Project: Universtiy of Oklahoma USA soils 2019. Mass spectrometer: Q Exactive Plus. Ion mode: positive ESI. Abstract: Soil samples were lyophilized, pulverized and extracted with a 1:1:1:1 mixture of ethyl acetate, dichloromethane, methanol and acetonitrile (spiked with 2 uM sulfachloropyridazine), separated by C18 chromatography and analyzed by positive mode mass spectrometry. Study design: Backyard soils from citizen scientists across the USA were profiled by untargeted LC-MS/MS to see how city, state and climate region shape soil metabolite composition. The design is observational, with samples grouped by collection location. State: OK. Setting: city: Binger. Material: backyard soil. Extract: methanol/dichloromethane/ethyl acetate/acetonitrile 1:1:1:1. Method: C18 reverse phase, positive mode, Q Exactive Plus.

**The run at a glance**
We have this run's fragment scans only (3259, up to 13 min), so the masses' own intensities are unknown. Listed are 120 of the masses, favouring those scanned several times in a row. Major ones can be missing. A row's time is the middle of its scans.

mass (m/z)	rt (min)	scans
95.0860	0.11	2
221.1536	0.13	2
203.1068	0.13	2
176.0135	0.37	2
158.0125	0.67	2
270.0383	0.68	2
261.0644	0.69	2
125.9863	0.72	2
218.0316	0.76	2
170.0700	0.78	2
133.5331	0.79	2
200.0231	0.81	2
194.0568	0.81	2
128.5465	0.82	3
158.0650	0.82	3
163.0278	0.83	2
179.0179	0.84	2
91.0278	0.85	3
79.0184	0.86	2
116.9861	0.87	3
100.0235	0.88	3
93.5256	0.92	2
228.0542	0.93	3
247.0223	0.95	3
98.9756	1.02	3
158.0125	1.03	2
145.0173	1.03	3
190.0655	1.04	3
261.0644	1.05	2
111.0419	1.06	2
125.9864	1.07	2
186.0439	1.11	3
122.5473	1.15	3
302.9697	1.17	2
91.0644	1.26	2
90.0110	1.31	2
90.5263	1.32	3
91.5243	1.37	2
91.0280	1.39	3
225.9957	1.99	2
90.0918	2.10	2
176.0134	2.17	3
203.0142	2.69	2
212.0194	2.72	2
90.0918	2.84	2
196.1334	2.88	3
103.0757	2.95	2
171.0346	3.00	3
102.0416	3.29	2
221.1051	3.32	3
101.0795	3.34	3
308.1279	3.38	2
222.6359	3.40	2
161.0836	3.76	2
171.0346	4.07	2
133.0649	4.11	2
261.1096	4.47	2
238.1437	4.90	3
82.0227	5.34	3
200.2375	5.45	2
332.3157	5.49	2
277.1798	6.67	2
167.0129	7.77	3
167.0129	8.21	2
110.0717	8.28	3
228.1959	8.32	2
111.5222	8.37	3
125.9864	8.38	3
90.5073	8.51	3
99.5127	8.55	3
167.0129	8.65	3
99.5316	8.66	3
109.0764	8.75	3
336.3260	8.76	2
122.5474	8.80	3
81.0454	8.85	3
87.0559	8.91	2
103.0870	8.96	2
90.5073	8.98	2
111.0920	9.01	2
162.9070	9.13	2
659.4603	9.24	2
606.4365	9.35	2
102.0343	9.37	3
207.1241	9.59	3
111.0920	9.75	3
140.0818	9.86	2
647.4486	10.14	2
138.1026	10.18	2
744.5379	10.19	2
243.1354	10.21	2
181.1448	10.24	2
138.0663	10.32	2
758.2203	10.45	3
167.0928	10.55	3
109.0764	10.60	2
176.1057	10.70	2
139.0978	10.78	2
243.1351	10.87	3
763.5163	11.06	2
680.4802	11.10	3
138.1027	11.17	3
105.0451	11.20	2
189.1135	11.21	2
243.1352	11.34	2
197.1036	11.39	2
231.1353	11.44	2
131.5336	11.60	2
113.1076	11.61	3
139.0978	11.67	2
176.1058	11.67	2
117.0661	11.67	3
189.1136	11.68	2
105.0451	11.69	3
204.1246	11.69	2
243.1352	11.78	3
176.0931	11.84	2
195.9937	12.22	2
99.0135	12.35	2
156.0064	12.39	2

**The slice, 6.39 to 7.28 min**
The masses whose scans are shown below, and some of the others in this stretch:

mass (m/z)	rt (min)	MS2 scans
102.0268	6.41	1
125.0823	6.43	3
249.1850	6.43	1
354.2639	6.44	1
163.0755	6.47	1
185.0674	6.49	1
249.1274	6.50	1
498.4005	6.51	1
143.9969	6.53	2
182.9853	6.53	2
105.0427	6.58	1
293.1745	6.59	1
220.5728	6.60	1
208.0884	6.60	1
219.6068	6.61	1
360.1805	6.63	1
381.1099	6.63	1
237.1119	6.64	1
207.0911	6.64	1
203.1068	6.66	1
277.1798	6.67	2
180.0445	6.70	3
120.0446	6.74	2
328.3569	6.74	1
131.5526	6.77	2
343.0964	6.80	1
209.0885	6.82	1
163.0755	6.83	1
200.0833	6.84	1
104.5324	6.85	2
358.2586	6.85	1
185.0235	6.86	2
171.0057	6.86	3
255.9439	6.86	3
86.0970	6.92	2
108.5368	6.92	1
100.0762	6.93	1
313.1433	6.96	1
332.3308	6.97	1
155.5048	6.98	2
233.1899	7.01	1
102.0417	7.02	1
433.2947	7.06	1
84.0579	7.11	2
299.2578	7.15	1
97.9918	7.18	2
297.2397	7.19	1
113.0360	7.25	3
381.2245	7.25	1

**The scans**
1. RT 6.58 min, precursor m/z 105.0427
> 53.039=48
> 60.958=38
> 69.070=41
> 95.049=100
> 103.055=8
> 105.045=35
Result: Small ions: 53.039 C4H5+. Formula: undetermined. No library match.

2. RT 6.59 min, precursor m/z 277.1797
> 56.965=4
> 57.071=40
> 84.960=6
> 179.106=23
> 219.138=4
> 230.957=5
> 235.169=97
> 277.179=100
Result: [M+H]+ of C17H24O3; a weak lead is (2,6-ditert-butyl-4-formylphenyl) acetate, CC(=O)Oc1c(C(C)(C)C)cc(C=O)cc1C(C)(C)C or something close to it. (p = 0.51).
Ranked candidates for C17H24O3 [M+H]+: (2,6-ditert-butyl-4-formylphenyl) acetate, CC(=O)Oc1c(C(C)(C)C)cc(C=O)cc1C(C)(C)C: 38%; (2,4-ditert-butyl-6-formylphenyl) acetate, CC(=O)Oc1c(C=O)cc(C(C)(C)C)cc1C(C)(C)C: 5%; (3,6-ditert-butyl-2-formylphenyl) acetate, CC(=O)Oc1c(C(C)(C)C)ccc(C(C)(C)C)c1C=O: 3%; CC(=O)OC=C1C=C(C(C)(C)C)C(=O)C(C(C)(C)C)=C1: 3%; other: 51%
Peaks: 57.071 C4H9+; 179.106 C11H15O2+ (loss of C6H10O); 219.138 C14H19O2+ (loss of C3H6O); 235.169 C15H23O2+ (loss of C2H2O); 277.179 precursor

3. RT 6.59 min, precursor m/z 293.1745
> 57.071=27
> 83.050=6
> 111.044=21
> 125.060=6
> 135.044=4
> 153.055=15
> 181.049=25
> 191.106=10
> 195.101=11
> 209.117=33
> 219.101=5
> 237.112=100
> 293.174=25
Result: Likely formula C17H24O4 ([M+H]+, ion C17H25O4+). (p = 0.82).
Peaks: 57.071 C4H9+; 83.050 C5H7O+; 111.044 C6H7O2+; 125.060 C7H9O2+; 135.044 C8H7O2+; 153.055 C8H9O3+; 181.049 C9H9O4+; 191.106 C12H15O2+; 195.101 C11H15O3+ (loss of C6H10O); 209.117 C12H17O3+ (loss of C5H8O); 219.101 C13H15O3+ (loss of C4H10O); 237.112 C13H17O4+ (loss of C4H8); 293.174 precursor

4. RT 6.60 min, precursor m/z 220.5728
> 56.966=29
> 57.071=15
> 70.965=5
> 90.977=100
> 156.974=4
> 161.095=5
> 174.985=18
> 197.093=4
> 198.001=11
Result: Reads as inorganic or metal-containing ion. (p = 0.80)

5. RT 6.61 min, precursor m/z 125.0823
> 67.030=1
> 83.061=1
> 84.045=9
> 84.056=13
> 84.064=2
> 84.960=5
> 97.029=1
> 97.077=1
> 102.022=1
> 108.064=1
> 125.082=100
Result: Small ions: 97.077 C5H9N2+, 84.045 C4H6NO+, 83.061 C4H7N2+, 67.030 C3H3N2+. Often a marker: 84.045 (glutamate or glutamine fragment); isomers are possible. Formula: undetermined. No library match.

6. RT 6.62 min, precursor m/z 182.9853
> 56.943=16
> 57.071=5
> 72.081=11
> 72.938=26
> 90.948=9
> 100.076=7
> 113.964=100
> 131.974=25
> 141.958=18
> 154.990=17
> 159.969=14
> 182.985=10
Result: Reads as inorganic or metal-containing ion. (p = 0.80)

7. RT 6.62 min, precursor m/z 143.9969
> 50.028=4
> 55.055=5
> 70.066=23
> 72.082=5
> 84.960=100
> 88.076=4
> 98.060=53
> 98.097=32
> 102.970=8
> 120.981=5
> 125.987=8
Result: Formula: undetermined. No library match.

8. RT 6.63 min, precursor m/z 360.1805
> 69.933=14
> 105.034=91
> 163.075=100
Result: Tentatively Di(propylene glycol) dibenzoate, CC(COCC(C)OC(=O)c1ccccc1)OC(=O)c1ccccc1 (C20H22O5, [M+NH4]+). (p = 0.61).
Ranked candidates for C20H22O5 [M+NH4]+: Di(propylene glycol) dibenzoate, CC(COCC(C)OC(=O)c1ccccc1)OC(=O)c1ccccc1: 61%; 2-(2-benzoyloxypropoxy)propyl benzoate, CC(COC(=O)c1ccccc1)OCC(C)OC(=O)c1ccccc1: 14%; 2-(1-benzoyloxypropan-2-yloxy)propyl benzoate, CC(COC(=O)c1ccccc1)OC(C)COC(=O)c1ccccc1: 6%; 3-(3-benzoyloxypropoxy)propyl benzoate, O=C(OCCCOCCCOC(=O)c1ccccc1)c1ccccc1: 4%; other: 15%
Peaks: 105.034 C7H5O+; 163.075 C10H11O2+

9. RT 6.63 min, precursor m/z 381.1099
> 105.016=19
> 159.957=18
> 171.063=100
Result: Comes out with scan 8, and the two masses fit one molecule, C20H22O5, as [M+NH4]+ there and [M+K]+ here. That would make the ion C20H22KO5+.

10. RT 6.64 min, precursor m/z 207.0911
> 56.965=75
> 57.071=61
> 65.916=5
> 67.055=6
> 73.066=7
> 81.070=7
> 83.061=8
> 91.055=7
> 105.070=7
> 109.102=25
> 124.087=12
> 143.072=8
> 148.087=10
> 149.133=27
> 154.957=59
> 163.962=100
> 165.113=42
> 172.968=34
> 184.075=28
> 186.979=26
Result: Small ions: 105.070 C8H9+, 91.055 C7H7+, 83.061 C4H7N2+, 81.070 C6H9+, 73.066 C4H9O+, 67.055 C5H7+, 57.071 C4H9+. Formula: undetermined. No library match.

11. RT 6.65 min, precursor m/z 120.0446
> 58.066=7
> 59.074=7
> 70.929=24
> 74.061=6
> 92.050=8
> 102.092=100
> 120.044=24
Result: Best ion formula, uncertain: C7H6NO+. This spectrum alone may not be enough to confirm it.

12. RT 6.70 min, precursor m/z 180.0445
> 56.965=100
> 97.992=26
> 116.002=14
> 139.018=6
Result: Probably not a sample metabolite as such: calcium adduct ion, CaC6H10N3O+. (p = 0.90)

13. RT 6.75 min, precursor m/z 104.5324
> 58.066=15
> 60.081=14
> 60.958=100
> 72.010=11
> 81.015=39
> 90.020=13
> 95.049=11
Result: Formula: undetermined. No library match.

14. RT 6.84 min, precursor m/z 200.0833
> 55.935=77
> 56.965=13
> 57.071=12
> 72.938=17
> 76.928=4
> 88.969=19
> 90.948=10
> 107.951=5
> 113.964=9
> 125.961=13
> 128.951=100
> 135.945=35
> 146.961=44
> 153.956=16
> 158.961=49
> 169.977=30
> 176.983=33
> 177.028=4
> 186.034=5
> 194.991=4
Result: Reads as inorganic or metal-containing ion. (p = 0.80)

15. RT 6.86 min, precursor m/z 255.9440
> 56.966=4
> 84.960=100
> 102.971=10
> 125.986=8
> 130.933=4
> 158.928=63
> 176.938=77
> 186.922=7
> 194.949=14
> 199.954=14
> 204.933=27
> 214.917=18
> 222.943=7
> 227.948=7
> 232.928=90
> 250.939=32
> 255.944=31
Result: Reads as inorganic or metal-containing ion. (p = 0.80)

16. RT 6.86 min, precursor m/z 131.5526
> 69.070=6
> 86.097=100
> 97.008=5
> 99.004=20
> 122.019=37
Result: Formula: undetermined. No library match.

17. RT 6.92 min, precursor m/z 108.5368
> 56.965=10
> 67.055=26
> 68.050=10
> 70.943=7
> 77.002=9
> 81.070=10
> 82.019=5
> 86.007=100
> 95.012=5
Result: Formula: undetermined. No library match.

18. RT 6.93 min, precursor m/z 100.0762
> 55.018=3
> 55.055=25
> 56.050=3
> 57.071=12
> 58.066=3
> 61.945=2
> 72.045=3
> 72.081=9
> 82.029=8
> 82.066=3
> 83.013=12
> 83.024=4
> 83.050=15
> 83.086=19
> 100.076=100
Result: Likely formula C5H9NO ([M+H]+, ion C5H10NO+). (p = 0.72).
Peaks: 55.018 C3H3O+ (loss of C2H7N); 55.055 C4H7+ (loss of CH3NO); 56.050 C3H6N+ (loss of C2H4O); 57.071 C4H9+ (loss of HNCO); 58.066 C3H8N+ (loss of C2H2O); 72.045 C3H6NO+ (loss of C2H4); 72.081 C4H10N+ (loss of CO); 82.066 C5H8N+ (loss of H2O); 83.050 C5H7O+ (loss of NH3); 100.076 precursor

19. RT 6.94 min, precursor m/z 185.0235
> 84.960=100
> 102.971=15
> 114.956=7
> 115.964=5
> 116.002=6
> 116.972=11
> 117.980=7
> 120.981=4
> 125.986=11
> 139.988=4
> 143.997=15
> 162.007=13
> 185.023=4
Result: Probably not a sample metabolite as such: calcium adduct ion, CaC5H9N2O3+. (p = 0.93)

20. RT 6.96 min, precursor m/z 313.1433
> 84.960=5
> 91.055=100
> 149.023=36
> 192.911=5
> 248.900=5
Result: Likely Benzyl butyl phthalate, CCCCOC(=O)c1ccccc1C(=O)OCc1ccccc1 or a close isomer (C19H20O4, [M+H]+). (p = 0.85). Class: Benzene and substituted derivatives.
Peaks: 91.055 C7H7+; 149.023 C8H5O3+

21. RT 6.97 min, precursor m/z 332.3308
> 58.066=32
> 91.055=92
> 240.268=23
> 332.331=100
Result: Likely Benzyl-dimethyl-tetradecylammonium, CCCCCCCCCCCCCC[N+](C)(C)Cc1ccccc1 or a close isomer (C23H42N, [M]+). (p = 0.80).
Peaks: 58.066 C3H8N+; 91.055 C7H7+; 240.268 C16H34N+ (loss of C7H8); 332.331 precursor

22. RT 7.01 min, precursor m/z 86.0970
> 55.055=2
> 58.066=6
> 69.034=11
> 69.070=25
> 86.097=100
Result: Likely formula C5H11N ([M+H]+, ion C5H12N+). (p = 0.90).
Ranked candidates for C5H11N [M+H]+: Piperidine, C1CCNCC1: 20%; 3-methylbutan-1-imine, CC(C)CC=N: 10%; 2-methylbutan-1-imine, CCC(C)C=N: 4%; other: 66%
Peaks: 55.055 C4H7+ (loss of CH5N); 58.066 C3H8N+ (loss of C2H4); 69.070 C5H9+ (loss of NH3); 86.097 precursor

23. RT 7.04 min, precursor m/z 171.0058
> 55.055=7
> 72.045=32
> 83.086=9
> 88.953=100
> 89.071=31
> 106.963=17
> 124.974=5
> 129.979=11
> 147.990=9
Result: Composition C8H4NaO3+; not identified further. This ion alone may not settle the call. Much of the strong signal is not assigned to this ion.

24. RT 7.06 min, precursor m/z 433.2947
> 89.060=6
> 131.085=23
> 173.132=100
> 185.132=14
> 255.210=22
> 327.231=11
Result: Tentatively CC(C)c1ccc2c(c1)CCC1C(C)(C(=O)OCCOCCOCCO)CCCC21C (C26H40O5, [M+H]+). (p = 0.69). Class: Prenol lipids.
Ranked candidates for C26H40O5 [M+H]+: CC(C)c1ccc2c(c1)CCC1C(C)(C(=O)OCCOCCOCCO)CCCC21C: 69%; other: 31%
Peaks: 131.085 C10H11+; 173.132 C13H17+; 185.132 C14H17+; 255.210 C19H27+; 327.231 C22H31O2+

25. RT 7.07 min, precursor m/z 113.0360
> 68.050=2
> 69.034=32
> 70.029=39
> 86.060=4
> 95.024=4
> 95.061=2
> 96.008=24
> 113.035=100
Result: Tentatively Uracil, O=c1cc[nH]c(=O)[nH]1 (C4H4N2O2, [M+H]+). (p = 0.52).
Ranked candidates for C4H4N2O2 [M+H]+: Uracil, O=c1cc[nH]c(=O)[nH]1: 52%; other: 48%
Peaks: 70.029 C3H4NO+ (loss of HNCO); 95.024 C4H3N2O+ (loss of H2O); 96.008 C4H2NO2+ (loss of NH3); 113.035 precursor

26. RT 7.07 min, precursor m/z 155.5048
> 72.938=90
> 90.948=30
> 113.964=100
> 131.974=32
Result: Reads as inorganic or metal-containing ion. (p = 0.80)

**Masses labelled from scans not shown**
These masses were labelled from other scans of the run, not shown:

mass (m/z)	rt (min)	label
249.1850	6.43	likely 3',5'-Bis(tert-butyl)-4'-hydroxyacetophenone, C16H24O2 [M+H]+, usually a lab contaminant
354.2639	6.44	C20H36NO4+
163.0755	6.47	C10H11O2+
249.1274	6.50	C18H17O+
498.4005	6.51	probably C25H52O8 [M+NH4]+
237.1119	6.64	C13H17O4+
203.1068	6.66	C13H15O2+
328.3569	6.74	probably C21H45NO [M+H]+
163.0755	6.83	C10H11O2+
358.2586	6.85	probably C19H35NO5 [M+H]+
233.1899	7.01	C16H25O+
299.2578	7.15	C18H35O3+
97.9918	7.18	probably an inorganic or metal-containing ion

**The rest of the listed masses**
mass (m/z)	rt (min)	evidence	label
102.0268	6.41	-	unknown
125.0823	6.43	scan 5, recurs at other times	unknown (perhaps background, or a peak's tail)
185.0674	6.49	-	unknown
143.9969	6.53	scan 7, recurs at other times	unknown (perhaps background, or a peak's tail)
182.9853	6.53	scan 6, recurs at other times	probably an inorganic or metal-containing ion (perhaps background, or a peak's tail)
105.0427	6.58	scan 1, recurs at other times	unknown (perhaps background, or a peak's tail)
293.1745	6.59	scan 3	probably C17H24O4 [M+H]+
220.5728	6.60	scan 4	probably an inorganic or metal-containing ion
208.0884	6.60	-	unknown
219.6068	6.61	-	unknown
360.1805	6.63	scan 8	tentatively Di(propylene glycol) dibenzoate, C20H22O5 [M+NH4]+, usually a lab contaminant
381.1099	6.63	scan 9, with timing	probably [M+K]+ of the molecule that gives 360.1805 (tentatively Di(propylene glycol) dibenzoate), usually a lab contaminant
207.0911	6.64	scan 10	unknown
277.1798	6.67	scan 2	tentatively (2,6-ditert-butyl-4-formylphenyl) acetate or an isomer, C17H24O3 [M+H]+, usually a lab contaminant
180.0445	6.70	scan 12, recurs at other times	probably a calcium adduct ion (perhaps background, or a peak's tail)
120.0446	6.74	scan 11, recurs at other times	tentatively C7H6NO+ (perhaps background, or a peak's tail)
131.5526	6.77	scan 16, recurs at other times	unknown (perhaps background, or a peak's tail)
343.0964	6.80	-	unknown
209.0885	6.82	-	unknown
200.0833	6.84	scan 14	probably an inorganic or metal-containing ion
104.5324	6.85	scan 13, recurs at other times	unknown (perhaps background, or a peak's tail)
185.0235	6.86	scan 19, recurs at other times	probably a calcium adduct ion (perhaps background, or a peak's tail)
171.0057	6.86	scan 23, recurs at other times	probably C8H4NaO3+ (the spectrum may be mixed) (perhaps background, or a peak's tail)
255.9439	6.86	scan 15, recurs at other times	probably an inorganic or metal-containing ion (perhaps background, or a peak's tail)
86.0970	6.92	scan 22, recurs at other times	probably C5H11N [M+H]+ (perhaps background, or a peak's tail)
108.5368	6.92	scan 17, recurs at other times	unknown (perhaps background, or a peak's tail)
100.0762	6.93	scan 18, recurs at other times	probably C5H9NO [M+H]+ (perhaps background, or a peak's tail)
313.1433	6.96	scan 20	likely Benzyl butyl phthalate or an isomer, C19H20O4 [M+H]+, usually a lab contaminant
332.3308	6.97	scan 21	likely Benzyl-dimethyl-tetradecylammonium or an isomer, C23H42N [M]+, usually a lab contaminant
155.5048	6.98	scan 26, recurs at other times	probably an inorganic or metal-containing ion (perhaps background, or a peak's tail)
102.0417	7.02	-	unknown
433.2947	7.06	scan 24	tentatively CC(C)c1ccc2c(c1)CCC1C(C)(C(=O)OCCOCCOCCO)CCCC21C, C26H40O5 [M+H]+, usually a lab contaminant
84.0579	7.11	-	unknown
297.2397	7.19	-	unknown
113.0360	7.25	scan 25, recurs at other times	tentatively Uracil, C4H4N2O2 [M+H]+ (perhaps background, or a peak's tail)
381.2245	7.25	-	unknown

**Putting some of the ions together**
- At 6.63 min, 2 masses probably come from one molecule, tentatively Di(propylene glycol) dibenzoate (C20H22O5), usually a lab contaminant: 360.1805 [M+NH4]+ and 381.1099 [M+K]+.